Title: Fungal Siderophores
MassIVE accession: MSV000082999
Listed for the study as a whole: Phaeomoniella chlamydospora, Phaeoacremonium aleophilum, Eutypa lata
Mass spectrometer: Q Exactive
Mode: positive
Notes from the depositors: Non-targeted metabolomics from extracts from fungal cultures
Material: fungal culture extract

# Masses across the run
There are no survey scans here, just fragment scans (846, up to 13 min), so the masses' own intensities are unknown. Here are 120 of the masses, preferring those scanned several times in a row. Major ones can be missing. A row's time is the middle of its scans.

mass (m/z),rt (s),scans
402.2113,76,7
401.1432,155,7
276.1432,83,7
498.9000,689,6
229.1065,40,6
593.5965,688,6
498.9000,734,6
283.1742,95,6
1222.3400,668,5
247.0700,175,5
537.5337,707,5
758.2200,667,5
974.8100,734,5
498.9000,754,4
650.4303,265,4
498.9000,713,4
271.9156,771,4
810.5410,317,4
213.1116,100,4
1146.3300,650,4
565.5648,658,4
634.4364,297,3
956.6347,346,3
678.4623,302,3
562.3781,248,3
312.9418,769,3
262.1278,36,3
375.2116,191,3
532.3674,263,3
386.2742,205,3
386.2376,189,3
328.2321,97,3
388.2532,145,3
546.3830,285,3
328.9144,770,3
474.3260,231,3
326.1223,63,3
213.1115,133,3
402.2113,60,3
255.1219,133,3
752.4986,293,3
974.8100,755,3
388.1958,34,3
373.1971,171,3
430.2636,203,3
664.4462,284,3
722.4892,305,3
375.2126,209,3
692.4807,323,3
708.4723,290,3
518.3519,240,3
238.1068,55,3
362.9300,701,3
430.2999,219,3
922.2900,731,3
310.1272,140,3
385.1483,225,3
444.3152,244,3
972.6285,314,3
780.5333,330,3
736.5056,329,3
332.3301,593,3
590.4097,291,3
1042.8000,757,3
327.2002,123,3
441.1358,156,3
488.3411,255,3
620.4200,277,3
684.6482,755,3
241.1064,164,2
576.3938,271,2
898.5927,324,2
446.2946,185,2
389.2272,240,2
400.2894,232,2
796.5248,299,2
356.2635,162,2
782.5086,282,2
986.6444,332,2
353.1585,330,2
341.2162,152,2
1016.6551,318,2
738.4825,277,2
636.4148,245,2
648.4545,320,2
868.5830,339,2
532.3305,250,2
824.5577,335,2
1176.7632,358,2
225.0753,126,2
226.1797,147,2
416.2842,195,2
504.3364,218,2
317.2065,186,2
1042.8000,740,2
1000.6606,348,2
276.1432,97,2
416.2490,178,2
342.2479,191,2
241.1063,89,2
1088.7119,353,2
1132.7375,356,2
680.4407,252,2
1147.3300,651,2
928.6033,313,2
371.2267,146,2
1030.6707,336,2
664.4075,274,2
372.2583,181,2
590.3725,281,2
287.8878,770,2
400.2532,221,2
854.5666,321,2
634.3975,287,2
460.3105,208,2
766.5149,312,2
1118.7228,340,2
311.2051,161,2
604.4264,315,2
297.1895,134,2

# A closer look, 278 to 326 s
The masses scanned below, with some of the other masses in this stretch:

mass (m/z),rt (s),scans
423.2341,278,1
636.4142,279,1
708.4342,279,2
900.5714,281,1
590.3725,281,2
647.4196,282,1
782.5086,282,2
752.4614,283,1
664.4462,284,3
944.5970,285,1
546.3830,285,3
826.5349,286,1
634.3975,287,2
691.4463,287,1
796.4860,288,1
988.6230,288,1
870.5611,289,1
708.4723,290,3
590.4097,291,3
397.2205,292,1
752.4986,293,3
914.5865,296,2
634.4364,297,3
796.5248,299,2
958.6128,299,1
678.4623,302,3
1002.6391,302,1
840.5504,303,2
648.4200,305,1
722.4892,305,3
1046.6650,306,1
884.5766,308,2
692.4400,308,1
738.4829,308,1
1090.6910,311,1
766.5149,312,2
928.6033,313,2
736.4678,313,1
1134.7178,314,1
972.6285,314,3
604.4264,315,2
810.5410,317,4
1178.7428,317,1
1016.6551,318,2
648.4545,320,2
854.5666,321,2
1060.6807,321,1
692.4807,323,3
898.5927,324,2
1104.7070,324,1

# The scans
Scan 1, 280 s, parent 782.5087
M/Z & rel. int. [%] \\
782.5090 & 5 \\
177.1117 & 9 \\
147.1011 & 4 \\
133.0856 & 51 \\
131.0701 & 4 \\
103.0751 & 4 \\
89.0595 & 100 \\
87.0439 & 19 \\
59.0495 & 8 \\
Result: Ion formula probably C35H76NO17+.

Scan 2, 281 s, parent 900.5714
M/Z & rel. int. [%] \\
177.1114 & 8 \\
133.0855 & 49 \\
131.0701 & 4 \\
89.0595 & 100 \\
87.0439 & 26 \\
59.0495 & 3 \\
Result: Ion formula probably C40H86NO20+.

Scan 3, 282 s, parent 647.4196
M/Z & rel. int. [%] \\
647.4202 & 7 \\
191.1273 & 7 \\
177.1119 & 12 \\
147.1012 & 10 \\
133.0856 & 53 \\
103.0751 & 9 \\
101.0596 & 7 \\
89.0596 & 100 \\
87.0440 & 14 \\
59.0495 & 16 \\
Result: Fragments: 89.0596 C4H9O2+, 59.0495 C3H7O+. Ion formula probably C30H63O14+. Class: Organooxygen compounds.

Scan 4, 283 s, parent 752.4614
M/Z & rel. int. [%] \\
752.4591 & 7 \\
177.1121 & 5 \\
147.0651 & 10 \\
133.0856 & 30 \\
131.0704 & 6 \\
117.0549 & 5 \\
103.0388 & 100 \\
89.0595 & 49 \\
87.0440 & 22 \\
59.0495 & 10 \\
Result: Ion C33H70NO17+, likely [M+NH4]+ of C33H66O17; structure open.

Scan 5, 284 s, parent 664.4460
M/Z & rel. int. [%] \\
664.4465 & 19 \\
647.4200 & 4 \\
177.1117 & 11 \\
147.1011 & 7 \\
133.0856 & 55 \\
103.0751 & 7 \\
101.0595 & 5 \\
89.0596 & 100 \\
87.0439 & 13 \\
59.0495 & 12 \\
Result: Ion C30H66NO14+, likely [M+NH4]+ of C30H62O14; structure open.

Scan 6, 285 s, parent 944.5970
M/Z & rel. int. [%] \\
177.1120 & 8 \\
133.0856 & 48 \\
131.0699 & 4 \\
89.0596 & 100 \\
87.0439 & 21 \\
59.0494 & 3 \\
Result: Ion formula probably C42H90NO21+.

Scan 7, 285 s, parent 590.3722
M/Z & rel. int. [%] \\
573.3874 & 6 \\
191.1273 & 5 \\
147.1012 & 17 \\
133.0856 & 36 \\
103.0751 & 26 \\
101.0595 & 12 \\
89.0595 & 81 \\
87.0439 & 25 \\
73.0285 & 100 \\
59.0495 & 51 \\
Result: Ion formula probably C26H56NO13+.
Chance of each structure for C26H52O13 [M+NH4]+:
- C=COCCOCCOCCOCCOCCOCCOCCOCCOCCOCCOCCOCCO: 0.32
- CC(C)(C)OC(=O)COCCOCCOCCOCCOCCOCCOCCOCCOCCOCCO: 0.04
- other: 0.64

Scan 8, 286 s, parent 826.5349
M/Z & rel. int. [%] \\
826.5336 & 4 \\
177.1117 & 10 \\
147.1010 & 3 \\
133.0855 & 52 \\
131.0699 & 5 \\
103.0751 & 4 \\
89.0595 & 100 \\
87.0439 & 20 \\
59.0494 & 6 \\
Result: Ion C37H80NO18+, likely [M+NH4]+ of C37H76O18; structure open. Class: Organooxygen compounds.

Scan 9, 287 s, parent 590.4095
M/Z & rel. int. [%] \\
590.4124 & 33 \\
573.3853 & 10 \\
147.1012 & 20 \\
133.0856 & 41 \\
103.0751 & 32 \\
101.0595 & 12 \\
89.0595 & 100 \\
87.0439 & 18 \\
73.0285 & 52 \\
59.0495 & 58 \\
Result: Assigned product ions: 89.0595 C4H9O2+, 59.0495 C3H7O+. Ion C27H60NO12+, likely [M+NH4]+ of C27H56O12; structure open.

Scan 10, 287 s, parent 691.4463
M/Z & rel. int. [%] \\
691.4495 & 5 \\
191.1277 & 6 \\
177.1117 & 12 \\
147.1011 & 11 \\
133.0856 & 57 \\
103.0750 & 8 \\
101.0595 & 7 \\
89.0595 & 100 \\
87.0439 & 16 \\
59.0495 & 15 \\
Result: Assigned product ions: 89.0595 C4H9O2+, 87.0439 C4H7O2+. Ion formula probably C32H67O15+.

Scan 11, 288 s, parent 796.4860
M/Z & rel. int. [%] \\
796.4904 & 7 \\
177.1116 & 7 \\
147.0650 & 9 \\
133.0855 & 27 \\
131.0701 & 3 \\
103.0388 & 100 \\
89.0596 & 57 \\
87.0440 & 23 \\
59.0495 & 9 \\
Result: Ion C35H74NO18+, likely [M+NH4]+ of C35H70O18; structure open.

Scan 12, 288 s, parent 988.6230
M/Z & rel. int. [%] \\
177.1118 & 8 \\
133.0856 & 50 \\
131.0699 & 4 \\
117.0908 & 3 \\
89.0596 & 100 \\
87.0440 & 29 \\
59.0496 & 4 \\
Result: Peaks explained: 131.0699 C6H11O3+, 89.0596 C4H9O2+, 87.0440 C4H7O2+, 59.0496 C3H7O+. Ion formula probably C44H94NO22+.
Chance of each structure for C44H90O22 [M+NH4]+:
- OCCOCCOCCOCCOCCOCCOCCOCCOCCOCCOCCCCOCCOCCOCCOCCOCCOCCOCCOCCOCCOCCO: 0.08
- CCOCCOCCOCCOCCOCCOCCOCCOCCOCCOCCOCCOCCOCCOCCOCCOCCOCCOCCOCCOCCOCCO (in silico): 0.08
- other: 0.84

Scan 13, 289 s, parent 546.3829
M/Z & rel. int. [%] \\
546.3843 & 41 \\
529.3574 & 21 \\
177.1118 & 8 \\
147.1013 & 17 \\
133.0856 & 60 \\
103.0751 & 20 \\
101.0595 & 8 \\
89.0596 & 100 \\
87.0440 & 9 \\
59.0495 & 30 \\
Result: Precursor loses NH3 to 529.3574. Ion formula probably C25H56NO11+. Class: Organooxygen compounds.
Chance of each structure for C25H52O11 [M+NH4]+:
- CCCCOCCOCCOCCOCCOCCOCCOCCOCCOCCOCCOC: 0.24
- other: 0.76

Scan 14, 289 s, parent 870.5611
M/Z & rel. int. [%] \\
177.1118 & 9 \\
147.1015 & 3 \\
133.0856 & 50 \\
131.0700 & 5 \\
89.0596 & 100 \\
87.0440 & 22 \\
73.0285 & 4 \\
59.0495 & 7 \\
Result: Ion formula probably C39H84NO19+.
Chance of each structure for C39H80O19 [M+NH4]+:
- CCCOCCOCCOCCOCCOCCOCCOCCOCCOCCOCCOCCOCCOCCOCCOCCOCCOCCOCCO: 0.09
- COCCOCCOCCOCCOCC(CCOCCOCCOCCOCCO)(CCOCCOCCOCCOCCO)COCCOCCOCCOC: 0.04
- other: 0.87

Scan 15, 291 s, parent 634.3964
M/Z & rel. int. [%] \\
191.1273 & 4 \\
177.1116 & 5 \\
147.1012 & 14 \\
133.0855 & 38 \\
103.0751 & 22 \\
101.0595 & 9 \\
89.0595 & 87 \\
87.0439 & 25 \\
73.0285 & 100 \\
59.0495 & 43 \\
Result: Small ions: 103.0751 C5H11O2+, 89.0595 C4H9O2+, 87.0439 C4H7O2+, 73.0285 C3H5O2+, 59.0495 C3H7O+.

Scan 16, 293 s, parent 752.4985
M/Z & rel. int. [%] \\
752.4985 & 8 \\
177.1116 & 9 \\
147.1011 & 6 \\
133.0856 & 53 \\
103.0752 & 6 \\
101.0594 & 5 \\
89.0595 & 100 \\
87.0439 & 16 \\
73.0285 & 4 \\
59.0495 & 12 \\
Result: Fragments: 103.0752 C5H11O2+, 89.0595 C4H9O2+, 87.0439 C4H7O2+, 59.0495 C3H7O+. Ion C34H74NO16+, likely [M+NH4]+ of C34H70O16; structure open. Class: Organooxygen compounds.

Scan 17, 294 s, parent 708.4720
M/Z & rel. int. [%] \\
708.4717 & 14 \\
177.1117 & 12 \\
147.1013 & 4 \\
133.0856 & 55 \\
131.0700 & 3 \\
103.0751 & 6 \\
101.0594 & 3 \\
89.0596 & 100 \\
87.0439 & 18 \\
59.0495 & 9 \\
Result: Peaks explained: 89.0596 C4H9O2+, 87.0439 C4H7O2+. Ion C32H70NO15+, likely [M+NH4]+ of C32H66O15; structure open. Class: Organooxygen compounds.

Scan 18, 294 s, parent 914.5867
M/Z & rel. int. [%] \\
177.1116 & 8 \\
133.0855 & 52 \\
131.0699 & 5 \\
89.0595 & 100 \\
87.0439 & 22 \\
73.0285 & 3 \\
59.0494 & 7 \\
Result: Ion formula probably C41H88NO20+.
Chance of each structure for C41H84O20 [M+NH4]+:
- CCCOCCOCCOCCOCCOCCOCCOCCOCCOCCOCCOCCOCCOCCOCCOCCOCCOCCOCCOCCO: 0.24
- other: 0.76

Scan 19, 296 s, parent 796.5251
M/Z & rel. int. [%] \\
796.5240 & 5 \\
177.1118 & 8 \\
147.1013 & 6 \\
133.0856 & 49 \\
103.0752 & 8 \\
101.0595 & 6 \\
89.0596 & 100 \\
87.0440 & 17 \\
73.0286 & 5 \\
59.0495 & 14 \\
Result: Ion C36H78NO17+, likely [M+NH4]+ of C36H74O17; structure open.

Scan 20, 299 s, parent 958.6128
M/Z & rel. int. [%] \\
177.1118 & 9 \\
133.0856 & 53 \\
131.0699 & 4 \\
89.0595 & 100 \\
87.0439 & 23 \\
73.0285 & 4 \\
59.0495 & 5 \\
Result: Small ions: 89.0595 C4H9O2+, 87.0439 C4H7O2+, 59.0495 C3H7O+.

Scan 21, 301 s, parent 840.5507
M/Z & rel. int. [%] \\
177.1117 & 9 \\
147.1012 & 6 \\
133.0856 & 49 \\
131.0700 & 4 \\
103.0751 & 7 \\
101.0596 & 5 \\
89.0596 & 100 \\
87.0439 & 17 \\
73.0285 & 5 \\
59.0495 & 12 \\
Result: Peaks explained: 103.0751 C5H11O2+, 89.0596 C4H9O2+, 87.0439 C4H7O2+, 59.0495 C3H7O+. Ion formula probably C38H82NO18+.

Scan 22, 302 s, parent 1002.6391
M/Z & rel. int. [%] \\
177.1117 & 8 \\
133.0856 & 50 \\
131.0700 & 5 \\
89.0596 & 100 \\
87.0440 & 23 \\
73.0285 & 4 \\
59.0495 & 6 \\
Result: Small ions: 131.0700 C6H11O3+, 89.0596 C4H9O2+, 87.0440 C4H7O2+, 59.0495 C3H7O+.

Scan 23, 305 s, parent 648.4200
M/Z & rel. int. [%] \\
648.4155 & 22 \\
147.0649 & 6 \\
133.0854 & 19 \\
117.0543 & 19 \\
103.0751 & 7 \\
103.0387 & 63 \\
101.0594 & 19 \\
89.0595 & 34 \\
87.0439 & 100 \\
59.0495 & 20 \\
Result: Small ions: 103.0387 C4H7O3+, 101.0594 C5H9O2+, 89.0595 C4H9O2+, 87.0439 C4H7O2+, 59.0495 C3H7O+. Formula candidates: C33H63NO9P+ 0.08.

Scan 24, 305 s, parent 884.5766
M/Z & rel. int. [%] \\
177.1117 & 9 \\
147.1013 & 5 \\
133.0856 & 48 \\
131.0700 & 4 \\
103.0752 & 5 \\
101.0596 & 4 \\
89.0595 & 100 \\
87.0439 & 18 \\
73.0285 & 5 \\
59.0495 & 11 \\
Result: Small ions: 103.0752 C5H11O2+, 89.0595 C4H9O2+, 87.0439 C4H7O2+, 59.0495 C3H7O+.

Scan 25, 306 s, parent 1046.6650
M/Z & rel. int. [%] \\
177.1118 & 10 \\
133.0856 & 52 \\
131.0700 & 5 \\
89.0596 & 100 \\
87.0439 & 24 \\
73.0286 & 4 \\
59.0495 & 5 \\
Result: Small ions: 89.0596 C4H9O2+, 87.0439 C4H7O2+.

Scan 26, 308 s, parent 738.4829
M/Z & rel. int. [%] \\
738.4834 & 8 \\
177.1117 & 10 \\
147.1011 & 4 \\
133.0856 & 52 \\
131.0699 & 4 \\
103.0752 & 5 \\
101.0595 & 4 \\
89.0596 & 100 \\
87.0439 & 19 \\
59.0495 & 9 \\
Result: Ion C33H72NO16+, likely [M+NH4]+ of C33H68O16; structure open.
Chance of each structure for C33H68O16 [M+NH4]+:
- CCCOCCOCCOCCOCCOCCOCCOCCOCCOCCOCCOCCOCCOCCOCCOCCO: 0.20
- other: 0.80

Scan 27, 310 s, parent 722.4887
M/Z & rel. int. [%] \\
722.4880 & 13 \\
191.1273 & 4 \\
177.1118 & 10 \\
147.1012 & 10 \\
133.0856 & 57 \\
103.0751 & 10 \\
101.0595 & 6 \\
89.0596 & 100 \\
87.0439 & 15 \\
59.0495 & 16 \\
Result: Small ions: 147.1012 C7H15O3+, 103.0751 C5H11O2+, 89.0596 C4H9O2+, 87.0439 C4H7O2+, 59.0495 C3H7O+.

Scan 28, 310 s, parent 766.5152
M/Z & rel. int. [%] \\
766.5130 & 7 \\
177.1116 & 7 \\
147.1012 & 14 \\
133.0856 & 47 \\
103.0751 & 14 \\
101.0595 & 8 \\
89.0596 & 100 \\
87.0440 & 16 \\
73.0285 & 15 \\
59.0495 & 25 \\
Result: Ion C35H76NO16+, likely [M+NH4]+ of C35H72O16; structure open. Class: Organooxygen compounds.

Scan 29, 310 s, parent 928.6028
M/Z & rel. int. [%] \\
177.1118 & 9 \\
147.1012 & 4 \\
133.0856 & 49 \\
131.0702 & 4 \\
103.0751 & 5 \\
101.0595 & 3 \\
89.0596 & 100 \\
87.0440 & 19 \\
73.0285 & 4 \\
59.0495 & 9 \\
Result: Small ions: 89.0596 C4H9O2+, 87.0440 C4H7O2+, 59.0495 C3H7O+.

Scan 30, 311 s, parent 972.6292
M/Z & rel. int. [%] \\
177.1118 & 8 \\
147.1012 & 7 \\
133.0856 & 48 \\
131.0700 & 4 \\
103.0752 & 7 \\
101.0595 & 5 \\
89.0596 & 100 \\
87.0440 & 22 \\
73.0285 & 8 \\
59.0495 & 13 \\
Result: Ion formula probably C44H94NO21+.

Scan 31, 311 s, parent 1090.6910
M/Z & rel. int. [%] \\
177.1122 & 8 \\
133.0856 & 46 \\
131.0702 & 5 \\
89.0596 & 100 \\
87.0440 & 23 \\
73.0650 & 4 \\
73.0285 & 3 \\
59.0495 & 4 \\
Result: Small ions: 131.0702 C6H11O3+, 89.0596 C4H9O2+, 87.0440 C4H7O2+.

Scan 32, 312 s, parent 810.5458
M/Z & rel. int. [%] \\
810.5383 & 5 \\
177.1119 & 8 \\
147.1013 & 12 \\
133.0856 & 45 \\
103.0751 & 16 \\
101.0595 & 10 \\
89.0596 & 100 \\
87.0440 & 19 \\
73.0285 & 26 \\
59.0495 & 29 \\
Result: Small ions: 147.1013 C7H15O3+, 103.0751 C5H11O2+, 89.0596 C4H9O2+, 87.0440 C4H7O2+, 73.0285 C3H5O2+.

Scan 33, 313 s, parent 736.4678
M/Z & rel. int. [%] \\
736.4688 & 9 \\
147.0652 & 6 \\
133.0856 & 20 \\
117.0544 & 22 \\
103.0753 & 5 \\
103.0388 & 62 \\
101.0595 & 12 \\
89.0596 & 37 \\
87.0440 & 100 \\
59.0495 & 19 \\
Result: Peaks explained: 117.0544 C5H9O3+, 103.0388 C4H7O3+, 101.0595 C5H9O2+, 89.0596 C4H9O2+, 87.0440 C4H7O2+, 59.0495 C3H7O+. Ion C33H70NO16+, likely [M+NH4]+ of C33H66O16; structure open.
Chance of each structure for C33H66O16 [M+NH4]+:
- COCCOCCOCCOCCOCCOCCOCCOCCOCCOCCOCCOCCOCCOCC(=O)OC(C)(C)C: 0.24
- COC(=O)CCOCCOCCOCCOCCOCCOCCOCCOCCOCCOCCOCCOCCOCCOC(C)C (in silico): 0.04
- other: 0.72

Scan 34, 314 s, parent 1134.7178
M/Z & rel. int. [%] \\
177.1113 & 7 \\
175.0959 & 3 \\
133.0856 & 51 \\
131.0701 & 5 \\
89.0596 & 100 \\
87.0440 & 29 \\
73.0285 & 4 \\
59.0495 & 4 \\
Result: Small ions: 89.0596 C4H9O2+, 87.0440 C4H7O2+.

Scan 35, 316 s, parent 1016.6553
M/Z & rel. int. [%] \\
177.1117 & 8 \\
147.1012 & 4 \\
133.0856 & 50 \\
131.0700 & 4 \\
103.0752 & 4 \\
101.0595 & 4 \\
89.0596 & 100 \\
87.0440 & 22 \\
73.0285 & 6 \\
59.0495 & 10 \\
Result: Small ions: 89.0596 C4H9O2+, 87.0440 C4H7O2+, 73.0285 C3H5O2+, 59.0495 C3H7O+.

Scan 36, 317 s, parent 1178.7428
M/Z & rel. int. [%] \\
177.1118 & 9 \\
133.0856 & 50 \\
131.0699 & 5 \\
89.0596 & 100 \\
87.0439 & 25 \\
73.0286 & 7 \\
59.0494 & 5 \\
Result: Small ions: 131.0699 C6H11O3+, 89.0596 C4H9O2+, 87.0439 C4H7O2+, 73.0286 C3H5O2+.

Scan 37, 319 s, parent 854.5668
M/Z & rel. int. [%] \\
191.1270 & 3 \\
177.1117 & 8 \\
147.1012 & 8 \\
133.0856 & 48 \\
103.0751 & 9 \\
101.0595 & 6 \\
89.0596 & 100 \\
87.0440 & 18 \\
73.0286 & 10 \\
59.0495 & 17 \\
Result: Ion formula probably C50H81NO8P+. This spectrum alone may not be enough to confirm it.

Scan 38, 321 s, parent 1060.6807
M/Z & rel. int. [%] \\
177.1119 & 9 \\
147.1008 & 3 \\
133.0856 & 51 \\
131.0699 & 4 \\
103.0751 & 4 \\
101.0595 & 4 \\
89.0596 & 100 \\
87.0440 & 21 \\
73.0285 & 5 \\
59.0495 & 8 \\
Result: Ion C48H102NO23+, likely [M+NH4]+ of C48H98O23; structure open. Class: Organooxygen compounds.

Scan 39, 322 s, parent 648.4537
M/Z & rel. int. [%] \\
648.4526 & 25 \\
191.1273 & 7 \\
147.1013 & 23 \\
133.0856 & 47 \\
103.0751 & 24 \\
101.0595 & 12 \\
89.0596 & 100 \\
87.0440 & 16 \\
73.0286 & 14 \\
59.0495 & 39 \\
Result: Ion C30H66NO13+, likely [M+NH4]+ of C30H62O13; structure open.

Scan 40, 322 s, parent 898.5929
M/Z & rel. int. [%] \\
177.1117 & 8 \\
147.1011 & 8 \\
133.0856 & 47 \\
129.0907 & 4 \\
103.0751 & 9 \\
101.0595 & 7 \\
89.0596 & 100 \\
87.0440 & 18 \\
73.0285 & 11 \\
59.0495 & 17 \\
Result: Small ions: 103.0751 C5H11O2+, 89.0596 C4H9O2+, 87.0440 C4H7O2+, 73.0285 C3H5O2+, 59.0495 C3H7O+.

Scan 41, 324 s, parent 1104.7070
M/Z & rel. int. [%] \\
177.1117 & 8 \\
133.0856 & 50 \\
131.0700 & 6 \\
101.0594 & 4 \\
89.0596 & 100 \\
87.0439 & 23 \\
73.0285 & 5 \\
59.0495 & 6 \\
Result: Assigned product ions: 131.0700 C6H11O3+, 89.0596 C4H9O2+, 87.0439 C4H7O2+, 59.0495 C3H7O+. Ion formula probably C50H106NO24+.

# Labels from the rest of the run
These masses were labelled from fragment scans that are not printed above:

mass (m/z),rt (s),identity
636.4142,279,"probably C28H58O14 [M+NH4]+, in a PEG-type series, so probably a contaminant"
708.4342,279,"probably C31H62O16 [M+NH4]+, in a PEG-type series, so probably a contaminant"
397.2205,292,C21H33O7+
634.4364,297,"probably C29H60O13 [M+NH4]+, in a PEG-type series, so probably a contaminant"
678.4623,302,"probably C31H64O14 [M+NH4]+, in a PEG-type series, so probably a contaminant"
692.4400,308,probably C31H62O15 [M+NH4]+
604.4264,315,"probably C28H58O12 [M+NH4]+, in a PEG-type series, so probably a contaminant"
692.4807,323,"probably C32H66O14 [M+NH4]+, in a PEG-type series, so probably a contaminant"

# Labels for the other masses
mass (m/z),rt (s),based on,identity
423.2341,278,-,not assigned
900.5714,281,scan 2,"tentatively C40H86NO20+, in a PEG-type series, so probably a contaminant"
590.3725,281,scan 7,"tentatively C26H56NO13+, in a PEG-type series, so probably a contaminant"
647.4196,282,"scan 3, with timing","probably [M+H]+ of the molecule that gives 664.4462 (C30H62O14), in a PEG-type series, so probably a contaminant"
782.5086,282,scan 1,"tentatively C35H76NO17+, in a PEG-type series, so probably a contaminant"
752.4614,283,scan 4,"probably C33H66O17 [M+NH4]+, in a PEG-type series, so probably a contaminant"
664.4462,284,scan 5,"probably C30H62O14 [M+NH4]+, in a PEG-type series, so probably a contaminant"
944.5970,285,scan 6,"tentatively C42H90NO21+, in a PEG-type series, so probably a contaminant"
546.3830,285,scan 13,"tentatively C25H56NO11+, in a PEG-type series, so probably a contaminant"
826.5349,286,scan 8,"probably C37H76O18 [M+NH4]+, in a PEG-type series, so probably a contaminant"
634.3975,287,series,"likely an ethoxylated polymer, one of a series 44.026 Da apart in neutral mass"
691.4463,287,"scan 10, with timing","probably [M+H]+ of the molecule that gives 708.4723 (C32H66O15), in a PEG-type series, so probably a contaminant"
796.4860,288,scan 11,"probably C35H70O18 [M+NH4]+, in a PEG-type series, so probably a contaminant"
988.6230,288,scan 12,"tentatively C44H94NO22+, in a PEG-type series, so probably a contaminant"
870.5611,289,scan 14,"tentatively C39H84NO19+, in a PEG-type series, so probably a contaminant"
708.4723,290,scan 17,"probably C32H66O15 [M+NH4]+, in a PEG-type series, so probably a contaminant"
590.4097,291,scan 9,"probably C27H56O12 [M+NH4]+, in a PEG-type series, so probably a contaminant"
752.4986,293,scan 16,"probably C34H70O16 [M+NH4]+, in a PEG-type series, so probably a contaminant"
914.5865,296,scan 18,"tentatively C41H88NO20+, in a PEG-type series, so probably a contaminant"
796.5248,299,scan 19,"probably C36H74O17 [M+NH4]+, in a PEG-type series, so probably a contaminant"
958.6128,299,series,"likely an ethoxylated polymer, one of a series 44.026 Da apart in neutral mass"
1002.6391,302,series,"likely an ethoxylated polymer, one of a series 44.026 Da apart in neutral mass"
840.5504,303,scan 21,"tentatively C38H82NO18+, in a PEG-type series, so probably a contaminant"
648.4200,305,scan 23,not assigned
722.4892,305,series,"likely an ethoxylated polymer, one of a series 44.026 Da apart in neutral mass"
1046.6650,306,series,"likely an ethoxylated polymer, one of a series 44.026 Da apart in neutral mass"
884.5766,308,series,"likely an ethoxylated polymer, one of a series 44.026 Da apart in neutral mass"
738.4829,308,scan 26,"probably C33H68O16 [M+NH4]+, in a PEG-type series, so probably a contaminant"
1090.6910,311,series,"likely an ethoxylated polymer, one of a series 44.026 Da apart in neutral mass"
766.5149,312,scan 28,"probably C35H72O16 [M+NH4]+, in a PEG-type series, so probably a contaminant"
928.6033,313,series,"likely an ethoxylated polymer, one of a series 44.026 Da apart in neutral mass"
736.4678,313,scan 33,probably C33H66O16 [M+NH4]+
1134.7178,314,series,"likely an ethoxylated polymer, one of a series 44.026 Da apart in neutral mass"
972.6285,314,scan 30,"tentatively C44H94NO21+, in a PEG-type series, so probably a contaminant"
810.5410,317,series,"likely an ethoxylated polymer, one of a series 44.026 Da apart in neutral mass"
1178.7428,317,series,"likely an ethoxylated polymer, one of a series 44.026 Da apart in neutral mass"
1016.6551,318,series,"likely an ethoxylated polymer, one of a series 44.026 Da apart in neutral mass"
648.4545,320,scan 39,"probably C30H62O13 [M+NH4]+, in a PEG-type series, so probably a contaminant"
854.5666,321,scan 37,"tentatively C50H81NO8P+, in a PEG-type series, so probably a contaminant"
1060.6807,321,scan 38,"probably C48H98O23 [M+NH4]+, in a PEG-type series, so probably a contaminant"
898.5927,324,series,"likely an ethoxylated polymer, one of a series 44.026 Da apart in neutral mass"
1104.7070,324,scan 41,"tentatively C50H106NO24+, in a PEG-type series, so probably a contaminant"

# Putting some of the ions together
- At 284 s, 2 masses probably come from one molecule, C30H62O14, in a PEG-type series, so probably a contaminant: 664.4462 [M+NH4]+ and 647.4196 [M+H]+.
- At 290 s, 2 masses probably come from one molecule, C32H66O15, in a PEG-type series, so probably a contaminant: 708.4723 [M+NH4]+ and 691.4463 [M+H]+.